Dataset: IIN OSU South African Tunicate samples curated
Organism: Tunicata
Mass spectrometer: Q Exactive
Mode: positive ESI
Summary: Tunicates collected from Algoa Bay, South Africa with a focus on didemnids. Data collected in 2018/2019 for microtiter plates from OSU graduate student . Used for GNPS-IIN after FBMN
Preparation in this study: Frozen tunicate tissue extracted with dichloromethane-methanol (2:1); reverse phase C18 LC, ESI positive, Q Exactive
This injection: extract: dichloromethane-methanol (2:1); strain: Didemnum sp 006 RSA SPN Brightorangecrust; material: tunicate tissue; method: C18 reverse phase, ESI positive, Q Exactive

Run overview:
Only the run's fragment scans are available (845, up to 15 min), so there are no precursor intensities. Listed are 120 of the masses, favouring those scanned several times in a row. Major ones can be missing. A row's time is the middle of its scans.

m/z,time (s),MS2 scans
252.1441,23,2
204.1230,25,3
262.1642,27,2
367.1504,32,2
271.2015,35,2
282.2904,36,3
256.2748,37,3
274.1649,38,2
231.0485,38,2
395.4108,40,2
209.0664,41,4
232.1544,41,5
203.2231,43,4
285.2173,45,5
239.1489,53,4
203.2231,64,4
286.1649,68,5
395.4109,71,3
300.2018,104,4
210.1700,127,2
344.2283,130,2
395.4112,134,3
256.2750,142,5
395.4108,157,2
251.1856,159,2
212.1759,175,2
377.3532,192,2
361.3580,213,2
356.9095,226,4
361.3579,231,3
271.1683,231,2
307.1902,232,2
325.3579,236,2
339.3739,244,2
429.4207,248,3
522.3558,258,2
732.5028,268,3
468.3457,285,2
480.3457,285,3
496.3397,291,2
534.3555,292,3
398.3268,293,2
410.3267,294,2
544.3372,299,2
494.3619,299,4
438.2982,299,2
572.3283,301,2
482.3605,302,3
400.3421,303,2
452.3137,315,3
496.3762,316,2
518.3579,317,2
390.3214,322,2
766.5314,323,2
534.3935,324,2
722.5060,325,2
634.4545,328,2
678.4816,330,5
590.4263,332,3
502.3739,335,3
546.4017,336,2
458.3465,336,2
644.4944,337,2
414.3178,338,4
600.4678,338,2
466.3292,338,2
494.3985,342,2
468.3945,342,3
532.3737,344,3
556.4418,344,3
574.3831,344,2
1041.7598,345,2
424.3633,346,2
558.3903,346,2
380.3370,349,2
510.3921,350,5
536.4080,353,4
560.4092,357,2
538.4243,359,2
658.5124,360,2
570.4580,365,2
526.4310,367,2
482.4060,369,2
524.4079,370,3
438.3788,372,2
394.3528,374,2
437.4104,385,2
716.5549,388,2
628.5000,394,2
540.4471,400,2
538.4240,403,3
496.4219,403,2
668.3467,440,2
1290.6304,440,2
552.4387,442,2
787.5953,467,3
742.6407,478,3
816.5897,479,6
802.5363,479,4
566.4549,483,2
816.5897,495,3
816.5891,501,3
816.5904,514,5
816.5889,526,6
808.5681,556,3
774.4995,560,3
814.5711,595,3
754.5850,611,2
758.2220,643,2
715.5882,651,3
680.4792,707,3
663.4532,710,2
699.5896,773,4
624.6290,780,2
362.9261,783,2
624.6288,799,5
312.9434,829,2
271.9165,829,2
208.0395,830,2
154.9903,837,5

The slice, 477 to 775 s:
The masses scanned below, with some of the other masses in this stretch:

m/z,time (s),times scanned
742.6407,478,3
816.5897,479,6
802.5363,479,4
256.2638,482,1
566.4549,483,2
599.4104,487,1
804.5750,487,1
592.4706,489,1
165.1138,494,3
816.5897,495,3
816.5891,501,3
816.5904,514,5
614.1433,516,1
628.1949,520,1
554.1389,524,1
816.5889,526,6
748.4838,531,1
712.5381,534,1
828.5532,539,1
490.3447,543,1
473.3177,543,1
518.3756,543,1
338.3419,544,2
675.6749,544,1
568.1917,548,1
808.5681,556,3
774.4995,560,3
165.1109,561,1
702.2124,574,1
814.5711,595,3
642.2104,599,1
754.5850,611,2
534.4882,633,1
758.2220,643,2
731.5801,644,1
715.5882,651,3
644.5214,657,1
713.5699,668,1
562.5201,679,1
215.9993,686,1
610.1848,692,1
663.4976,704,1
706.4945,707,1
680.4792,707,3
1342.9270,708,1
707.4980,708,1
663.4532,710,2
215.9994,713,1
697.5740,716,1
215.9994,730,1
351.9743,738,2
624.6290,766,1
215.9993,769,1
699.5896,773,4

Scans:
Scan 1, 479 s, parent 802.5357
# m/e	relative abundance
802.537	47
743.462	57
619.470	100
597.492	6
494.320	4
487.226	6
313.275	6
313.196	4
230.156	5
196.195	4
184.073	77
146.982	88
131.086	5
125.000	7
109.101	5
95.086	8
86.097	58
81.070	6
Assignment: Likely formula C44H78NO8P ([M+Na]+, ion C44H78NNaO8P+). Likely class: Glycerophospholipids.
Peaks: 802.537 = C44H78NNaO8P+ precursor; 743.462 = C41H69NaO8P+ (loss of C3H9N); 494.320 = C22H50NNaO7P+; 313.275 = C19H37O3+; 313.196 = C24H25+; 146.982 = C2H5NaO4P+; 131.086 = C10H11+; 109.101 = C8H13+; 95.086 = C7H11+; 86.097 = C5H12N+; 81.070 = C6H9+

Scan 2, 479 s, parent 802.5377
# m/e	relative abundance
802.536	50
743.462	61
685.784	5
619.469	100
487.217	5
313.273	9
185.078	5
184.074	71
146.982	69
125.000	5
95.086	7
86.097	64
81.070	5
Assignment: Likely formula C44H78NO8P ([M+Na]+, ion C44H78NNaO8P+). Likely class: Glycerophospholipids.
Peaks: 802.536 = C44H78NNaO8P+ precursor; 743.462 = C41H69NaO8P+ (loss of C3H9N); 313.273 = C19H37O3+; 146.982 = C2H5NaO4P+; 95.086 = C7H11+; 86.097 = C5H12N+; 81.070 = C6H9+

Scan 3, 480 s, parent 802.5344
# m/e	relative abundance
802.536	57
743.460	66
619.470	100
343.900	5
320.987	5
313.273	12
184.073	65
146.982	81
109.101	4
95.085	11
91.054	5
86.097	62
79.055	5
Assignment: Likely formula C44H78NO8P ([M+Na]+, ion C44H78NNaO8P+). Likely class: Glycerophospholipids.
Peaks: 802.536 = C44H78NNaO8P+ precursor; 743.460 = C41H69NaO8P+ (loss of C3H9N); 313.273 = C19H37O3+; 146.982 = C2H5NaO4P+; 109.101 = C8H13+; 95.085 = C7H11+; 91.054 = C7H7+; 86.097 = C5H12N+; 79.055 = C6H7+

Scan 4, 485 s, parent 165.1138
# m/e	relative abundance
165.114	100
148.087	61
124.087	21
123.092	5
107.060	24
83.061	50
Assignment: Ion formula C8H13N4+; adduct and structure open.
Peaks: 165.114 = C8H13N4+ precursor; 148.087 = C8H10N3+ (loss of NH3); 124.087 = C6H10N3+ (loss of C2H3N); 123.092 = C7H11N2+ (loss of CH2N2); 107.060 = C6H7N2+ (loss of C2H6N2); 83.061 = C4H7N2+ (loss of C4H6N2)

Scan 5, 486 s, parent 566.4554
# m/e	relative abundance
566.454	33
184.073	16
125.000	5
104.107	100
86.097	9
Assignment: Ion formula C30H65NO6P+; adduct and structure open. Likely class: Glycerophospholipids.
Peaks: 566.454 = C30H65NO6P+ precursor; 184.073 = C5H15NO4P+; 125.000 = C2H6O4P+; 104.107 = C5H14NO+; 86.097 = C5H12N+

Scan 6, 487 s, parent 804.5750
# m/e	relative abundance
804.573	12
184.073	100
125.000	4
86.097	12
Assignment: Ion formula probably C43H83NO10P+.
Peaks: 804.573 = C43H83NO10P+ precursor; 184.073 = C5H15NO4P+; 86.097 = C5H12N+

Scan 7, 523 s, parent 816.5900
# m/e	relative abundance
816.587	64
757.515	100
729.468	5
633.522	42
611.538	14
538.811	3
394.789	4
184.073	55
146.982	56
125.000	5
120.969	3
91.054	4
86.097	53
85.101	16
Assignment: Ion formula probably C46H84NNaO7P+.
Peaks: 816.587 = C46H84NNaO7P+ precursor; 757.515 = C43H75NaO7P+ (loss of C3H9N); 146.982 = C2H5NaO4P+; 86.097 = C5H12N+; 85.101 = C6H13+

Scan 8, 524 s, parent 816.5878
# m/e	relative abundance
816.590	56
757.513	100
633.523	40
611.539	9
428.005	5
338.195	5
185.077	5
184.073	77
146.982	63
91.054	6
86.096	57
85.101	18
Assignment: Likely formula C46H84NO7P ([M+Na]+, ion C46H84NNaO7P+). Likely class: Glycerophospholipids.
Peaks: 816.590 = C46H84NNaO7P+ precursor; 757.513 = C43H75NaO7P+ (loss of C3H9N); 146.982 = C2H5NaO4P+; 91.054 = C7H7+; 86.096 = C5H12N+; 85.101 = C6H13+

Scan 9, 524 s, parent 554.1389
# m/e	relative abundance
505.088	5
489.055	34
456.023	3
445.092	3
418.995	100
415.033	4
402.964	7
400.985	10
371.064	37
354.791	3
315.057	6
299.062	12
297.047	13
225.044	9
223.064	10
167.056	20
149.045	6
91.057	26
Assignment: Likely siloxane background ion.

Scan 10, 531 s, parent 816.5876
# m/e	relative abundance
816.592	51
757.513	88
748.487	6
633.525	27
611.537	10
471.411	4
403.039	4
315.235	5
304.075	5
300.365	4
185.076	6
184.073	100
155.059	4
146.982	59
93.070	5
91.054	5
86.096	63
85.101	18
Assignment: Ion formula probably C46H84NNaO7P+. Likely class: Glycerophospholipids.
Peaks: 816.592 = C46H84NNaO7P+ precursor; 757.513 = C43H75NaO7P+ (loss of C3H9N); 633.525 = C43H69O3+; 146.982 = C2H5NaO4P+; 93.070 = C7H9+; 91.054 = C7H7+; 86.096 = C5H12N+; 85.101 = C6H13+

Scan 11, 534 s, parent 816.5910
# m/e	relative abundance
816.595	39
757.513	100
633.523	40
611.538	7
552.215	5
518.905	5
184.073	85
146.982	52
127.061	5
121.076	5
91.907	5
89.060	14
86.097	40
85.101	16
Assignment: Likely formula C46H84NO7P ([M+Na]+, ion C46H84NNaO7P+). Likely class: Glycerophospholipids.
Peaks: 816.595 = C46H84NNaO7P+ precursor; 757.513 = C43H75NaO7P+ (loss of C3H9N); 146.982 = C2H5NaO4P+; 86.097 = C5H12N+; 85.101 = C6H13+

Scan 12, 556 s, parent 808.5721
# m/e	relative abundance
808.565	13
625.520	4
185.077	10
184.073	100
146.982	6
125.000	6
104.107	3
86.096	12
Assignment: Likely formula C42H82NO11P ([M+H]+, ion C42H83NO11P+). Likely class: Glycerophospholipids.
Peaks: 808.565 = C42H83NO11P+ precursor; 184.073 = C5H15NO4P+; 125.000 = C2H6O4P+; 86.096 = C5H12N+

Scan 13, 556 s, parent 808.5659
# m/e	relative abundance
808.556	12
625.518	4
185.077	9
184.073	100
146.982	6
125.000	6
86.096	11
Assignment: Likely formula C42H82NO11P ([M+H]+, ion C42H83NO11P+). Likely class: Glycerophospholipids.
Peaks: 184.073 = C5H15NO4P+; 125.000 = C2H6O4P+; 86.096 = C5H12N+

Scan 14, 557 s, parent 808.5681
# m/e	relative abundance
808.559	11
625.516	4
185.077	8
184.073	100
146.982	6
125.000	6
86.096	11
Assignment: Likely formula C42H82NO11P ([M+H]+, ion C42H83NO11P+). Likely class: Glycerophospholipids.
Peaks: 184.073 = C5H15NO4P+; 125.000 = C2H6O4P+; 86.096 = C5H12N+

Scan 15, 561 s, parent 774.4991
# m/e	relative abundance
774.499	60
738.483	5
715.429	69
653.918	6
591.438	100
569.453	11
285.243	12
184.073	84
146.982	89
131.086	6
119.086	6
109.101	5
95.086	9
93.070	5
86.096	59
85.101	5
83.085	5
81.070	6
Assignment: Fragments with one fitting formula: 131.086 C10H11+, 119.086 C9H11+, 95.086 C7H11+, 86.096 C5H12N+, 85.101 C6H13+, 83.085 C6H11+, 81.070 C6H9+. No confident formula. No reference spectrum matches.

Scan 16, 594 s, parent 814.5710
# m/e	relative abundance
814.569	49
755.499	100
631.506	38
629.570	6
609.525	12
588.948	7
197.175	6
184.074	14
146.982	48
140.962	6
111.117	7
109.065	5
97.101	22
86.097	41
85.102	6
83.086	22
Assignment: Likely the lipid PC O-38:6 (C46H82NO7P, [M+Na]+).
Peaks: 814.569 = C46H82NNaO7P+ precursor; 755.499 = C43H73NaO7P+ (loss of C3H9N); 609.525 = C41H69O3+; 146.982 = C2H5NaO4P+; 111.117 = C8H15+; 109.065 = C7H9O+; 97.101 = C7H13+; 86.097 = C5H12N+; 85.102 = C6H13+; 83.086 = C6H11+

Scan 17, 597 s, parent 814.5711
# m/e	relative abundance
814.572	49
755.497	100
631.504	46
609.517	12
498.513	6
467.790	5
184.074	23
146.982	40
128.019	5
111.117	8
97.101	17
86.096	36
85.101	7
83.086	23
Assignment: Likely the lipid PC O-38:6 (C46H82NO7P, [M+Na]+).
Peaks: 814.572 = C46H82NNaO7P+ precursor; 755.497 = C43H73NaO7P+ (loss of C3H9N); 146.982 = C2H5NaO4P+; 111.117 = C8H15+; 97.101 = C7H13+; 86.096 = C5H12N+; 85.101 = C6H13+; 83.086 = C6H11+

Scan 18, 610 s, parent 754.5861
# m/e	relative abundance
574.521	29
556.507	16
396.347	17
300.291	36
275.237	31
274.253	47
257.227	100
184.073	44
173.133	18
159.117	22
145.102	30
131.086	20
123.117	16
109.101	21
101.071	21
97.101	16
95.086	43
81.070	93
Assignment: Mass differences fit C6H12O6 to 574.521. Fragments with one fitting formula: 173.133 C13H17+, 159.117 C12H15+, 145.102 C11H13+, 131.086 C10H11+, 123.117 C9H15+, 109.101 C8H13+, 101.071 C4H9N2O+, 97.101 C7H13+, 95.086 C7H11+, 81.070 C6H9+. Tentative formulas, best first: C43H80NO9+ 0.19. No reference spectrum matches.

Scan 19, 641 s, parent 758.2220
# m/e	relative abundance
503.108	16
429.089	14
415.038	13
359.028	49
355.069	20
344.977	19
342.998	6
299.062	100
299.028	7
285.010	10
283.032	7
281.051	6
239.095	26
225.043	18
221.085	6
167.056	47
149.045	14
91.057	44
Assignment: Likely siloxane background ion.

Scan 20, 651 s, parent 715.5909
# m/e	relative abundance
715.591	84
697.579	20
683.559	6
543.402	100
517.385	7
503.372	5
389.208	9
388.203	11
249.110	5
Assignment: Mass differences fit H2O to 697.579. Tentative formulas, best first: C45H79O6+ 0.53. If right, neutral C45H78O6, [M+H]+. Assuming C45H79O6+: assigned product ions: 697.579 C45H77O5+, 683.559 C44H75O5+, 543.402 C34H55O5+, 503.372 C31H51O5+. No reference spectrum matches.

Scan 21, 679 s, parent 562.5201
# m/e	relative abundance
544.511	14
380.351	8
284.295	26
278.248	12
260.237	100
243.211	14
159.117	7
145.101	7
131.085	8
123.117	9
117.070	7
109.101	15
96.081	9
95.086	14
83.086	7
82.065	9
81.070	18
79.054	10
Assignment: A weak lead: Cer 36:3;O2, C36H67NO3, [M+H]+.
Peaks: 544.511 = C36H66NO2+ (loss of H2O); 380.351 = C24H46NO2+ (loss of C12H22O); 284.295 = C18H38NO+; 278.248 = C18H32NO+; 260.237 = C18H30N+; 243.211 = C18H27+; 159.117 = C12H15+; 145.101 = C11H13+; 131.085 = C10H11+; 123.117 = C9H15+; 117.070 = C9H9+; 109.101 = C8H13+; 96.081 = C6H10N+; 95.086 = C7H11+; 83.086 = C6H11+; 82.065 = C5H8N+; 81.070 = C6H9+; 79.054 = C6H7+

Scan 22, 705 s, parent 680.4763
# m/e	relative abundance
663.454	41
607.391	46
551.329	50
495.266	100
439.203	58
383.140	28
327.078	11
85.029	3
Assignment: [M+NH4]+ of C42H63O4P, probably Tris(2,4-di-tert-butylphenyl)phosphate, CC(C)(C)c1ccc(OP(=O)(Oc2ccc(C(C)(C)C)cc2C(C)(C)C)Oc2ccc(C(C)(C)C)cc2C(C)(C)C)c(C(C)(C)C)c1. Likely class: Organic phosphoric acids and derivatives.
Peaks: 663.454 = C42H64O4P+ (loss of NH3); 607.391 = C38H56O4P+ (loss of C4H11N); 551.329 = C34H48O4P+ (loss of C8H19N); 495.266 = C30H40O4P+ (loss of C12H27N); 439.203 = C26H32O4P+; 383.140 = C22H24O4P+; 327.078 = C18H16O4P+
Candidates for C42H63O4P [M+NH4]+, with the chance of each: Tris(2,4-di-tert-butylphenyl)phosphate, CC(C)(C)c1ccc(OP(=O)(Oc2ccc(C(C)(C)C)cc2C(C)(C)C)Oc2ccc(C(C)(C)C)cc2C(C)(C)C)c(C(C)(C)C)c1, p=84%; other, p=16%

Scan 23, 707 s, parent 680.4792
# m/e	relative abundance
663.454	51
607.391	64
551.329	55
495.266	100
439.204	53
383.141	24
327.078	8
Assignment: [M+NH4]+ of C42H63O4P, probably Tris(2,4-di-tert-butylphenyl)phosphate, CC(C)(C)c1ccc(OP(=O)(Oc2ccc(C(C)(C)C)cc2C(C)(C)C)Oc2ccc(C(C)(C)C)cc2C(C)(C)C)c(C(C)(C)C)c1. Likely class: Organic phosphoric acids and derivatives.
Peaks: 663.454 = C42H64O4P+ (loss of NH3); 607.391 = C38H56O4P+ (loss of C4H11N); 551.329 = C34H48O4P+ (loss of C8H19N); 495.266 = C30H40O4P+ (loss of C12H27N); 439.204 = C26H32O4P+; 383.141 = C22H24O4P+; 327.078 = C18H16O4P+
Candidates for C42H63O4P [M+NH4]+, with the chance of each: Tris(2,4-di-tert-butylphenyl)phosphate, CC(C)(C)c1ccc(OP(=O)(Oc2ccc(C(C)(C)C)cc2C(C)(C)C)Oc2ccc(C(C)(C)C)cc2C(C)(C)C)c(C(C)(C)C)c1, p=84%; other, p=16%

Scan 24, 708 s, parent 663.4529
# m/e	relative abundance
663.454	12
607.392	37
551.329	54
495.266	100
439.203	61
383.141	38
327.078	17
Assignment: Appears at about the same time as scan 22, and together they fit one molecule, C42H63O4P, as [M+NH4]+ there and [M+H]+ here. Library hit: Tris(2,4-di-tert-butylphenyl)phosphate; C42H63O4P; [M+H]+; CC(C)(C)c1ccc(OP(=O)(Oc2ccc(C(C)(C)C)cc2C(C)(C)C)Oc2ccc(C(C)(C)C)cc2C(C)(C)C)c(C(C)(C)C)c1. Class: Organic acids and derivatives / Organic phosphoric acids and derivatives.
Peaks: 663.454 = C42H64O4P+ precursor; 607.392 = C38H56O4P+ (loss of C4H8); 551.329 = C34H48O4P+ (loss of C8H16); 495.266 = C30H40O4P+ (loss of C12H24); 439.203 = C26H32O4P+; 383.141 = C22H24O4P+

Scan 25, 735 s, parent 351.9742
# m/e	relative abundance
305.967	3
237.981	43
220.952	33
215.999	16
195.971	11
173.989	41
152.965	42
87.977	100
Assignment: Likely inorganic or metal-containing ion.

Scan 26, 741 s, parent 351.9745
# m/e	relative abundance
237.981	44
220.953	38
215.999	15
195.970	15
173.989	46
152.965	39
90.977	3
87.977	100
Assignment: Likely inorganic or metal-containing ion.

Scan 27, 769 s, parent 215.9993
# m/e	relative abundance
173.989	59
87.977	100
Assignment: Likely inorganic or metal-containing ion.

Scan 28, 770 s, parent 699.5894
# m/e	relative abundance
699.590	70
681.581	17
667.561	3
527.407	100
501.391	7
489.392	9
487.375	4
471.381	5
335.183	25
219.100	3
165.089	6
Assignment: Tentative formulas, best first: C43H80NaO5+ 0.18. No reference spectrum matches.

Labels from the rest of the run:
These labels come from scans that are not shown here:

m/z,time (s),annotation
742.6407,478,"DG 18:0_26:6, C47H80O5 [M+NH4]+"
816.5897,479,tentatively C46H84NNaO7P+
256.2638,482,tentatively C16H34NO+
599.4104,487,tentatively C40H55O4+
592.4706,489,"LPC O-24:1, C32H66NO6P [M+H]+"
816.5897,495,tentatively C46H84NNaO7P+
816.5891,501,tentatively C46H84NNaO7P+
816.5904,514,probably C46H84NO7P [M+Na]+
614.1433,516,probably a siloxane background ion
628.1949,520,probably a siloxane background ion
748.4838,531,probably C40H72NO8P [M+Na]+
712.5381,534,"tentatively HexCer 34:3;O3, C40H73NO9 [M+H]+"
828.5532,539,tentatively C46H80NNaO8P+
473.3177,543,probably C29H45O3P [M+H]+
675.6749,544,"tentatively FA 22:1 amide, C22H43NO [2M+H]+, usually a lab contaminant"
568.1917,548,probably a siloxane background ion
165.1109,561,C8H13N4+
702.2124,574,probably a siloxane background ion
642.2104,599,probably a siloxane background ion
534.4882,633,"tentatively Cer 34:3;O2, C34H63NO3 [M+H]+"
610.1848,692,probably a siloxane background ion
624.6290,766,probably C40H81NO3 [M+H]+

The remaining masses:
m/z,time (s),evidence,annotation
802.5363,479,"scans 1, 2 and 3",probably C44H78NO8P [M+Na]+
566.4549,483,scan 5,C30H65NO6P+
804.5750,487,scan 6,tentatively C43H83NO10P+
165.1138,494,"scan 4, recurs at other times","C8H13N4+ (perhaps background, or a peak's tail)"
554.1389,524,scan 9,probably a siloxane background ion
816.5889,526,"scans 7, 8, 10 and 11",probably C46H84NO7P [M+Na]+
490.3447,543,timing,probably [M+NH4]+ of the molecule that gives 473.3177 (C29H45O3P)
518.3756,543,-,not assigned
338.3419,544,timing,"probably [M+H]+ of the molecule that gives 675.6749 (tentatively FA 22:1 amide), usually a lab contaminant"
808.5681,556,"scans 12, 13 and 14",probably C42H82NO11P [M+H]+
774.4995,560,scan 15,not assigned
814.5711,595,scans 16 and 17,"likely PC O-38:6, C46H82NO7P [M+Na]+"
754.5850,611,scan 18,not assigned
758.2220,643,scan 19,probably a siloxane background ion
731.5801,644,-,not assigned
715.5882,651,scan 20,not assigned
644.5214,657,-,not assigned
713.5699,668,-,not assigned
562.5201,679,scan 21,"tentatively Cer 36:3;O2, C36H67NO3 [M+H]+"
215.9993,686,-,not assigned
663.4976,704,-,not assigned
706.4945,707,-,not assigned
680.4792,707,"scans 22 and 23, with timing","probably [M+NH4]+ of the molecule that gives 663.4532 (putatively Tris(2,4-di-tert-butylphenyl)phosphate), usually a lab contaminant"
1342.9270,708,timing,"probably [2M+NH4]+ of the molecule that gives 663.4532 (putatively Tris(2,4-di-tert-butylphenyl)phosphate), usually a lab contaminant"
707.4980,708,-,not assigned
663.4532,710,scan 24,"putatively Tris(2,4-di-tert-butylphenyl)phosphate, C42H63O4P [M+H]+, usually a lab contaminant"
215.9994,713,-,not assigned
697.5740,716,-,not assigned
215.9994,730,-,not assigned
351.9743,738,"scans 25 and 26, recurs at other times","probably an inorganic or metal-containing ion (perhaps background, or a peak's tail)"
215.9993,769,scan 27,probably an inorganic or metal-containing ion
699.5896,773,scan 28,not assigned

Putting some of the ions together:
- At 543 s, 2 masses probably come from one molecule, C29H45O3P: 473.3177 [M+H]+ and 490.3447 [M+NH4]+.
- At 544 s, 2 masses probably come from one molecule, tentatively FA 22:1 amide (C22H43NO), usually a lab contaminant: 675.6749 [2M+H]+ and 338.3419 [M+H]+.
- At 710 s, 3 masses probably come from one molecule, putatively Tris(2,4-di-tert-butylphenyl)phosphate (C42H63O4P), usually a lab contaminant: 663.4532 [M+H]+, 680.4792 [M+NH4]+ and 1342.9270 [2M+NH4]+.